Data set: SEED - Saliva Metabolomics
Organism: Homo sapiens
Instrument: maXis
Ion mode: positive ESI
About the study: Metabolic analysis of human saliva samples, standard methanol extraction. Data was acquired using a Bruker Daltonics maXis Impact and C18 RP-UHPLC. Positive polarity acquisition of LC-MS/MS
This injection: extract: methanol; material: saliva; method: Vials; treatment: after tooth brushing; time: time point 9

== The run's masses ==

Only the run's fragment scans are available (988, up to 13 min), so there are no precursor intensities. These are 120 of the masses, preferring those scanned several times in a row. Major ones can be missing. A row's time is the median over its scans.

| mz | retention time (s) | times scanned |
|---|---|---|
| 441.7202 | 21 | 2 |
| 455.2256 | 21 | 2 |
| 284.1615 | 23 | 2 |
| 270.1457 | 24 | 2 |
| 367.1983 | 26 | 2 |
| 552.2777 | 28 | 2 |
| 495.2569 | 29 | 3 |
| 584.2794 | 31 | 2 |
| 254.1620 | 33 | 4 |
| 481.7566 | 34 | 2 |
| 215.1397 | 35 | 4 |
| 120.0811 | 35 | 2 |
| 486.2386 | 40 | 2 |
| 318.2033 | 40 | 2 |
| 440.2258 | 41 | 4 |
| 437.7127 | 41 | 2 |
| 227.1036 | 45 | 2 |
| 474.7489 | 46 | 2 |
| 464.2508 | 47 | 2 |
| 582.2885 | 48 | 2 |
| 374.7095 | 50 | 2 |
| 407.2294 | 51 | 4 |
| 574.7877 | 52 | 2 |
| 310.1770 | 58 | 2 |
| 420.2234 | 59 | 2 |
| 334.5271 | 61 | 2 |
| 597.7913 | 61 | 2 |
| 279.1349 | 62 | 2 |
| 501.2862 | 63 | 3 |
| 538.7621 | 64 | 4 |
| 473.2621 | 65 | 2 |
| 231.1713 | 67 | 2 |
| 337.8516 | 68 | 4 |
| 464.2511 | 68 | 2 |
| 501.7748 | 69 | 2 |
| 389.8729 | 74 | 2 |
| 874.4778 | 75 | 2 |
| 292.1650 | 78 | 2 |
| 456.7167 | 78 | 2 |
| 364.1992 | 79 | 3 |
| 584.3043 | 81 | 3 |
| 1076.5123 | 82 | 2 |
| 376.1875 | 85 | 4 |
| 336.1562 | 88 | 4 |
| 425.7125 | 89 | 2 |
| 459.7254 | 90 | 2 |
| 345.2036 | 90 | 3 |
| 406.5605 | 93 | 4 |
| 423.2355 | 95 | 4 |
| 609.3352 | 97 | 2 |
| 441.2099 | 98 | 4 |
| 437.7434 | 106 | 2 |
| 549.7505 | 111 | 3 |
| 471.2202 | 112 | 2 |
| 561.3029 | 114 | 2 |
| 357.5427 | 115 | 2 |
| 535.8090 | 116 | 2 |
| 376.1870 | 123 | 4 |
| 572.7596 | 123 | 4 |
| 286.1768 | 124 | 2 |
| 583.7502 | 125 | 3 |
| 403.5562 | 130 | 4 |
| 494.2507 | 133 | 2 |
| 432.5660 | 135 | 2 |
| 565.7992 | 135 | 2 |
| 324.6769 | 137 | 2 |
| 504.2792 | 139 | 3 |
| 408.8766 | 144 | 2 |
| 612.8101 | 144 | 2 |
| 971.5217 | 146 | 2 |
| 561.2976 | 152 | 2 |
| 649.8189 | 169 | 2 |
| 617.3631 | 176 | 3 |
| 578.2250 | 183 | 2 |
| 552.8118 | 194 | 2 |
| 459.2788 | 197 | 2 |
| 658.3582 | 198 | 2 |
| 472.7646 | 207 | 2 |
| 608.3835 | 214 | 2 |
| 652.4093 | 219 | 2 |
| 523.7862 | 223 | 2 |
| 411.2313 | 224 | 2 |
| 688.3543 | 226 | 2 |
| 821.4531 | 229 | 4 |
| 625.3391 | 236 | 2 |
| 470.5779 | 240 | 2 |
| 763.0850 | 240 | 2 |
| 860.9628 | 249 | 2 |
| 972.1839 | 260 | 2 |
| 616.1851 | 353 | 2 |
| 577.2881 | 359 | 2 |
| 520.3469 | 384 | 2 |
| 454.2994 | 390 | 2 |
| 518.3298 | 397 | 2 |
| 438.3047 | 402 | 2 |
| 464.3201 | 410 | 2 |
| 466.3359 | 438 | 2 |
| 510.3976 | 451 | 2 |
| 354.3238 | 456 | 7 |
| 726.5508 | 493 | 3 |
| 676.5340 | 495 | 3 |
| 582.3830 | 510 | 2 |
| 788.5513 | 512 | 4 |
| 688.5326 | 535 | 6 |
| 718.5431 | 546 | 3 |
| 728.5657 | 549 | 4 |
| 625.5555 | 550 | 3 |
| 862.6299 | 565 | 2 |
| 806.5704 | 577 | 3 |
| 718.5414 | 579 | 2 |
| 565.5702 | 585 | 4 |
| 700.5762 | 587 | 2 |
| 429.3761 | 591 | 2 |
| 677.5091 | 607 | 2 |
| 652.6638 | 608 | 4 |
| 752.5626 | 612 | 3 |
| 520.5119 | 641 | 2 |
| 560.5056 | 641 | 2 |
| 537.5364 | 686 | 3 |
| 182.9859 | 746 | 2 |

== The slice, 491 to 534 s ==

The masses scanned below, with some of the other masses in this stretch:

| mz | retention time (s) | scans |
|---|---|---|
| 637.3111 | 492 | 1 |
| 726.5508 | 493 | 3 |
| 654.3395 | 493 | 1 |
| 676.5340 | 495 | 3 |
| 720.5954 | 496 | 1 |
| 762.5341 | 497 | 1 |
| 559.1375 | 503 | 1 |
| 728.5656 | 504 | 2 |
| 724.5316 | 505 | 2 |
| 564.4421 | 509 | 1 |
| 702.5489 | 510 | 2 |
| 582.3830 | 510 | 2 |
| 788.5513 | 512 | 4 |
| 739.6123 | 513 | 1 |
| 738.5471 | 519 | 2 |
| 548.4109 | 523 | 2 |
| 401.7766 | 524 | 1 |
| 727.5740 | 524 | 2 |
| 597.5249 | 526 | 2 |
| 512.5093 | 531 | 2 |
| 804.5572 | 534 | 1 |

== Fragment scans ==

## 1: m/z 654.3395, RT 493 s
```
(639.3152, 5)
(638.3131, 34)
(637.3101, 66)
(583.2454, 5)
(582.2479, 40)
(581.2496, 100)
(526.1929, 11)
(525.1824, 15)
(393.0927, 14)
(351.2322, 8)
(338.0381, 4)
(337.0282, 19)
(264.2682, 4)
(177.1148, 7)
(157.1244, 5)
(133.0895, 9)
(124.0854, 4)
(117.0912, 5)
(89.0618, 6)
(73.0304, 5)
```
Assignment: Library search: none. Formula candidates: C35H48N3O9+, score 0.23. Precursor loses NH3 to 637.3101. By mass alone: 89.0618 C4H9O2+.

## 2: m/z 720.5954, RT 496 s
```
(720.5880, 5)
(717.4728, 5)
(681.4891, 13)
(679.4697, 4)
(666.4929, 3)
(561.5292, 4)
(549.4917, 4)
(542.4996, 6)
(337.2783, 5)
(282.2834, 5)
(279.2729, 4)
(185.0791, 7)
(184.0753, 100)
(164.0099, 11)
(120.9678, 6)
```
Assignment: Lipid: PC O-32:0 (C40H82NO7P, [M+H]+). Sum composition; the individual chains are not resolved.
Annotated peaks: 120.9678 C2H2O4P+ | 164.0099 C4H7NO4P+ | 282.2834 C18H36NO+ | 720.5880 C40H83NO7P+ (precursor)

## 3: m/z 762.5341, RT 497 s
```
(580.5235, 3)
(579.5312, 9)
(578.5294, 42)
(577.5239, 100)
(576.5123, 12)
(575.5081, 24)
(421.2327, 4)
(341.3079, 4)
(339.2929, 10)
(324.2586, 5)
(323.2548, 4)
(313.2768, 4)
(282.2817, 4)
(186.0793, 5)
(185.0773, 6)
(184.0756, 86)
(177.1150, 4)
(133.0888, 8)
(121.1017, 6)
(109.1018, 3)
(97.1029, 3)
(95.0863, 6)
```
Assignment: PS 34:1, C40H76NO10P, [M+H]+; phosphatidylserine by its class-specific fragments. Sum composition; the individual chains are not resolved.
Annotated peaks: 95.0863 C7H11+ | 121.1017 C9H13+ | 282.2817 C18H36NO+ | 313.2768 C19H37O3+ | 575.5081 C37H67O4+ loss of C3H10NO6P | 576.5123 C33H71NO4P+ loss of C7H6O6 | 577.5239 C37H69O4+ loss of C3H8NO6P

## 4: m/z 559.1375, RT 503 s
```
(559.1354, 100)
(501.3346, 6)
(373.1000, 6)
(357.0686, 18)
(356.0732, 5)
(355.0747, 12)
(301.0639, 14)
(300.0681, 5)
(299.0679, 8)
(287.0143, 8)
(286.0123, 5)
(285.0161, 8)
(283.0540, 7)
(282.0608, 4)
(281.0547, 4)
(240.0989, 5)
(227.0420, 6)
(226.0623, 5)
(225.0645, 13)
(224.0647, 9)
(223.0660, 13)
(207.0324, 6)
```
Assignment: Likely siloxane background ion. A better scan would help confirm this. Confidence 0.92.

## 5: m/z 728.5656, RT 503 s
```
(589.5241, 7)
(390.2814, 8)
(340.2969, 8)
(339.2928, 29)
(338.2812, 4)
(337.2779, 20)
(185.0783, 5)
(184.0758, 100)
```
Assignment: Ion formula C41H79NO7P+; adduct and structure open. Confidence 0.94.
Annotated peaks: 589.5241 C38H69O4+ loss of C3H10NO3P

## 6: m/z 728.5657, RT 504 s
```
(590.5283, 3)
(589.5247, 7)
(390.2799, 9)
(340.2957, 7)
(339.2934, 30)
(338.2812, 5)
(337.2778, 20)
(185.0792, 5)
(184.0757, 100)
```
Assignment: Ion formula C41H79NO7P+; adduct and structure open. Confidence 0.94.
Annotated peaks: 589.5247 C38H69O4+ loss of C3H10NO3P

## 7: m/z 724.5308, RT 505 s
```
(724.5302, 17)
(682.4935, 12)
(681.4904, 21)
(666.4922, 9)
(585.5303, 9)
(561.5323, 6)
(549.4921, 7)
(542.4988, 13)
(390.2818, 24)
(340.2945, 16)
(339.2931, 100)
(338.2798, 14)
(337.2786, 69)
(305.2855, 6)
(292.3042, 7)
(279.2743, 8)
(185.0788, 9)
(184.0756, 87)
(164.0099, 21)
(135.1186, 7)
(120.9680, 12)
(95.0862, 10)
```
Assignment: Best ion formula, uncertain: C39H76NNaO7P+. Another ion of the same compound would help confirm this. Confidence 0.81.
Annotated peaks: 95.0862 C7H11+ | 120.9680 C2H2O4P+ | 135.1186 C10H15+ | 292.3042 C20H38N+ | 585.5303 C37H70NaO3+ loss of C2H6NO4P | 681.4904 C37H71NaO7P+ loss of C2H5N | 724.5302 C39H76NNaO7P+ (precursor)

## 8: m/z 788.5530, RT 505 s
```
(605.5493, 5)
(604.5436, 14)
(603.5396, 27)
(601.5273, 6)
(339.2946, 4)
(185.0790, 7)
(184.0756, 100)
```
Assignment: C42H79NO10P+; most likely C42H78NO10P as [M+H]+. No structure assigned. Confidence 0.99. Class: Glycerophospholipids.
Annotated peaks: 603.5396 C39H71O4+ loss of C3H8NO6P | 604.5436 C35H75NO4P+ loss of C7H4O6

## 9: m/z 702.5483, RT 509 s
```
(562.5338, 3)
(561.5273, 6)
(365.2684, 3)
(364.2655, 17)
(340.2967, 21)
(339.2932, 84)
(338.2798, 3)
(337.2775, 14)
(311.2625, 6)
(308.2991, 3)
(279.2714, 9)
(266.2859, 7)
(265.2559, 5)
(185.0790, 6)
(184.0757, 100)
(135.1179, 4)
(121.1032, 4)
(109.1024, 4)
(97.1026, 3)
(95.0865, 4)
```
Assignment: Ion formula C39H77NO7P+; adduct and structure open. Confidence 1.00.
Annotated peaks: 109.1024 C8H13+ | 121.1032 C9H13+ | 135.1179 C10H15+ | 265.2559 C18H33O+ | 266.2859 C18H36N+ | 279.2714 C19H35O+ | 561.5273 C37H69O3+ loss of C2H8NO4P

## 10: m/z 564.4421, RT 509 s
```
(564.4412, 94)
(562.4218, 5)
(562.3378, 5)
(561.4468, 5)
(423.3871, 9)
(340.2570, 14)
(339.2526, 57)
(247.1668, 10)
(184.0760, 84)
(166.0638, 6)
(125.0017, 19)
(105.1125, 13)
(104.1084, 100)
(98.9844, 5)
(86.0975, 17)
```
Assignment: Tentatively the lipid LPC O-22:1 (C30H62NO6P, [M+H]+). Confidence 0.90.
Annotated peaks: 86.0975 C5H12N+ | 98.9844 H4O4P+ | 104.1084 C5H14NO+ | 125.0017 C2H6O4P+ | 423.3871 C27H51O3+ | 564.4412 C30H63NO6P+ (precursor)

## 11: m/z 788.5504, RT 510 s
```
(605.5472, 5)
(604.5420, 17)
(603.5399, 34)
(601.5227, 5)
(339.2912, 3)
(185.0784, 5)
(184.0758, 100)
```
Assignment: Lipid: PS 36:2 (C42H78NO10P, [M+H]+). Only the total of carbons and double bonds is known.
Annotated peaks: 601.5227 C39H69O4+ loss of C3H10NO6P | 603.5399 C39H71O4+ loss of C3H8NO6P

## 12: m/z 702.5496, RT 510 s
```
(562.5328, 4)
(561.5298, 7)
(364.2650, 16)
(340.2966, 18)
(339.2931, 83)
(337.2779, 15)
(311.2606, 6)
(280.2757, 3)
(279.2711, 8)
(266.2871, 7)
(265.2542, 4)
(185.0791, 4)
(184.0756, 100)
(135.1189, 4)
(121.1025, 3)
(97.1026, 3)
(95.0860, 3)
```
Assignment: Ion formula C39H77NO7P+; adduct and structure open. Confidence 1.00.
Annotated peaks: 265.2542 C18H33O+ | 266.2871 C18H36N+ | 279.2711 C19H35O+ | 311.2606 C19H35O3+ | 561.5298 C37H69O3+ loss of C2H8NO4P

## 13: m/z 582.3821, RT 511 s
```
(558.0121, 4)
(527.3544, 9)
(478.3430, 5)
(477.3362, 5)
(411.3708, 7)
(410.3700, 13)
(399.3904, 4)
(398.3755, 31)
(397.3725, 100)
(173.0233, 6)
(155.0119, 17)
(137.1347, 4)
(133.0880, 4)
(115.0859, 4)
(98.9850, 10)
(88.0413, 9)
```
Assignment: Ion formula C28H57NO9P+; adduct and structure open. Confidence 0.99. Class: Glycerophospholipids.
Annotated peaks: 88.0413 C3H6NO2+ | 98.9850 H4O4P+ | 397.3725 C25H49O3+ loss of C3H8NO6P | 477.3362 C25H50O6P+ loss of C3H7NO3

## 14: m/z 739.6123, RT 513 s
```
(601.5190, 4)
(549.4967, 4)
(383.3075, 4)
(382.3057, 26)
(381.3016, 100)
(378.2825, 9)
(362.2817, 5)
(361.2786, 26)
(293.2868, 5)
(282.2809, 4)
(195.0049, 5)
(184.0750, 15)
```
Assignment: Ion formula C42H84NaO8+; adduct and structure open. Confidence 0.96.
Annotated peaks: 293.2868 C20H37O+ | 361.2786 C23H37O3+ | 601.5190 C39H69O4+

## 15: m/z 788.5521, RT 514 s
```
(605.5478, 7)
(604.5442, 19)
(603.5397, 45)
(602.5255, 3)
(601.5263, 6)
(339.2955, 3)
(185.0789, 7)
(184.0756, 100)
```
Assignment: C42H79NO10P+; most likely C42H78NO10P as [M+H]+. No structure assigned. Confidence 0.98. Class: Glycerophospholipids.
Annotated peaks: 601.5263 C39H69O4+ loss of C3H10NO6P | 603.5397 C39H71O4+ loss of C3H8NO6P

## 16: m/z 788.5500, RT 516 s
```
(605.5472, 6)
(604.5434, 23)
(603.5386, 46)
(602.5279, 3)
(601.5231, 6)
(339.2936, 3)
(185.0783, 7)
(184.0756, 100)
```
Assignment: Fragments are those of a phosphatidylserine. Mass fits PS 36:2, C42H78NO10P, as [M+H]+. Sum composition; the individual chains are not resolved.
Annotated peaks: 601.5231 C39H69O4+ loss of C3H10NO6P | 603.5386 C39H71O4+ loss of C3H8NO6P | 604.5434 C35H75NO4P+ loss of C7H4O6

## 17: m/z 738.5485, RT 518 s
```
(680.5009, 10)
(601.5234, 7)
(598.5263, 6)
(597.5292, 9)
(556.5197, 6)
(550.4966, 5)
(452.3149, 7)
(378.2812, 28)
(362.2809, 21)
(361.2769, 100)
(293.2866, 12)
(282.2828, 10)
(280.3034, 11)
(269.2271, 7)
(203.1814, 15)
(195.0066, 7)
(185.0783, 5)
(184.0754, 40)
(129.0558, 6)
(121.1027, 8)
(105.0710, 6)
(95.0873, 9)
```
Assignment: Ion formula C42H77NO7P+; adduct and structure open. Confidence 1.00.
Annotated peaks: 95.0873 C7H11+ | 105.0710 C8H9+ | 121.1027 C9H13+ | 129.0558 C6H9O3+ | 203.1814 C15H23+ | 269.2271 C20H29+ | 280.3034 C19H38N+ | 282.2828 C18H36NO+ | 293.2866 C20H37O+ | 361.2769 C23H37O3+ | 452.3149 C22H47NO6P+ | 597.5292 C40H69O3+ loss of C2H8NO4P | 601.5234 C39H69O4+ loss of C3H8NO3P | 680.5009 C39H71NO6P+ loss of C3H6O

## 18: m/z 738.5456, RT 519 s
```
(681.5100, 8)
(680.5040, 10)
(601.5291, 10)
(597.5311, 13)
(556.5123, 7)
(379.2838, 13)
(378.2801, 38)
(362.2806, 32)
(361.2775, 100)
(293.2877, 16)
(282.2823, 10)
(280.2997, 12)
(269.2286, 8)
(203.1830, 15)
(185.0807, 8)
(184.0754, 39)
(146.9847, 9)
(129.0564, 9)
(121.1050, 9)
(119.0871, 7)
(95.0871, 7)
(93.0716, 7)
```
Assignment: Ion formula C42H77NO7P+; adduct and structure open. Confidence 1.00.
Annotated peaks: 93.0716 C7H9+ | 95.0871 C7H11+ | 119.0871 C9H11+ | 129.0564 C6H9O3+ | 146.9847 C4H4O4P+ | 269.2286 C20H29+ | 280.2997 C19H38N+ | 282.2823 C18H36NO+ | 293.2877 C20H37O+ | 556.5123 C37H66NO2+ loss of C5H11O5P | 597.5311 C40H69O3+ loss of C2H8NO4P | 680.5040 C39H71NO6P+ loss of C3H6O

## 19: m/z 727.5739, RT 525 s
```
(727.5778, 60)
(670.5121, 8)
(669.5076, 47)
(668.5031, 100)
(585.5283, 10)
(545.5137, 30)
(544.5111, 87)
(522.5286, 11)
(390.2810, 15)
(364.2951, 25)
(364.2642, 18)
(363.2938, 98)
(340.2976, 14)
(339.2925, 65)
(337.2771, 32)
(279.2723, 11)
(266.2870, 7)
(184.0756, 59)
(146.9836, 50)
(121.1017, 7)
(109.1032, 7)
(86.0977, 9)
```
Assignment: C39H81N2NaO6P+; most likely C39H81N2O6P as [M+Na]+. No structure assigned. A better scan would help confirm this. Confidence 0.81.
Annotated peaks: 86.0977 C5H12N+ | 109.1032 C8H13+ | 121.1017 C9H13+ | 266.2870 C18H36N+ | 279.2723 C19H35O+ | 522.5286 C34H68NO2+ | 668.5031 C36H72NNaO6P+ loss of C3H9N | 727.5778 C39H81N2NaO6P+ (precursor)

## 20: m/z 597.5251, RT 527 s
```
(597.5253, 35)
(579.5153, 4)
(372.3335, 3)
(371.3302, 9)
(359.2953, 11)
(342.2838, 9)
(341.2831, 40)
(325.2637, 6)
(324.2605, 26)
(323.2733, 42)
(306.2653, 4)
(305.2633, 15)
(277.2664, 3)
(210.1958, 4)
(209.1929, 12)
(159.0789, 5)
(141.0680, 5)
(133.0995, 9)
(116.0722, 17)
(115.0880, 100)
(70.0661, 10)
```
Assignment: C35H69N2O5+; most likely C35H68N2O5 as [M+H]+. No structure assigned. Confidence 1.00. Class: Carboxylic acids and derivatives.
Ranked candidates for C35H68N2O5 [M+H]+: CCCCCCCCCCCCCCCC(=O)OC(CCCCCCCCCCC)CC(=O)NC(CCCN)C(=O)O (in silico) 19% | CCCCCCCCCCCCCCCC(=O)OC(CCCCCC)CCCCCCC(=O)NC(CCCN)C(=O)O 4% | CCCCCCCCCCCCCCCC(=O)NCCCC(NC(=O)CC(O)CCCCCCCCCCC)C(=O)O (in silico) 3% | none of these 74%
Annotated peaks: 70.0661 C4H8N+ | 115.0880 C5H11N2O+ | 116.0722 C5H10NO2+ | 141.0680 C6H9N2O2+ | 209.1929 C14H25O+ | 341.2831 C19H37N2O3+ | 359.2953 C19H39N2O4+ | 371.3302 C21H43N2O3+ | 579.5153 C35H67N2O4+ loss of H2O | 597.5253 C35H69N2O5+ (precursor)

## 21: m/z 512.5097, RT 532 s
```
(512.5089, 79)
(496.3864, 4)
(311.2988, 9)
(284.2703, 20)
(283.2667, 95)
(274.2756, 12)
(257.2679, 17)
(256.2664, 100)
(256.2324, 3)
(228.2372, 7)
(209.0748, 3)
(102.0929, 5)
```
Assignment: Ion formula C32H66NO3+; adduct and structure open. Confidence 0.99.
Annotated peaks: 102.0929 C5H12NO+ | 256.2664 C16H34NO+ | 274.2756 C16H36NO2+ | 283.2667 C18H35O2+ | 311.2988 C20H39O2+ | 512.5089 C32H66NO3+ (precursor)

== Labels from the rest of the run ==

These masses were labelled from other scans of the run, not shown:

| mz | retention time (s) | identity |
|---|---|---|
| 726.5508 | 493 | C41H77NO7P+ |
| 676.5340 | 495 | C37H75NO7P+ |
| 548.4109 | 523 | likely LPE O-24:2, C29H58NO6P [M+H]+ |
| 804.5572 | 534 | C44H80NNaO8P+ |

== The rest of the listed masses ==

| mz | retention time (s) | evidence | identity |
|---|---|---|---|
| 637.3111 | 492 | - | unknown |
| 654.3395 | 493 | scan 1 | unknown |
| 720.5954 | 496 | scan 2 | PC O-32:0, C40H82NO7P [M+H]+ |
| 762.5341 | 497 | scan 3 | PS 34:1, C40H76NO10P [M+H]+ |
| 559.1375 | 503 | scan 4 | probably a siloxane background ion |
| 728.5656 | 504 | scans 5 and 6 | C41H79NO7P+ |
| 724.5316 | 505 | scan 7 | tentatively C39H76NNaO7P+ |
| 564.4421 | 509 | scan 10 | tentatively LPC O-22:1, C30H62NO6P [M+H]+ |
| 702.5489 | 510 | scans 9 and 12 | C39H77NO7P+ |
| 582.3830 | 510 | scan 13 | C28H57NO9P+ |
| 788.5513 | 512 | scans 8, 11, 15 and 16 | PS 36:2, C42H78NO10P [M+H]+ |
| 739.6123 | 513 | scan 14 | C42H84NaO8+ |
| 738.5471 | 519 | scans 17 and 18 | C42H77NO7P+ |
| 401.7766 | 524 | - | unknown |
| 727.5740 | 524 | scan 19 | probably C39H81N2O6P [M+Na]+ |
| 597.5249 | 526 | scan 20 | probably C35H68N2O5 [M+H]+ |
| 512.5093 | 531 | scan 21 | C32H66NO3+ |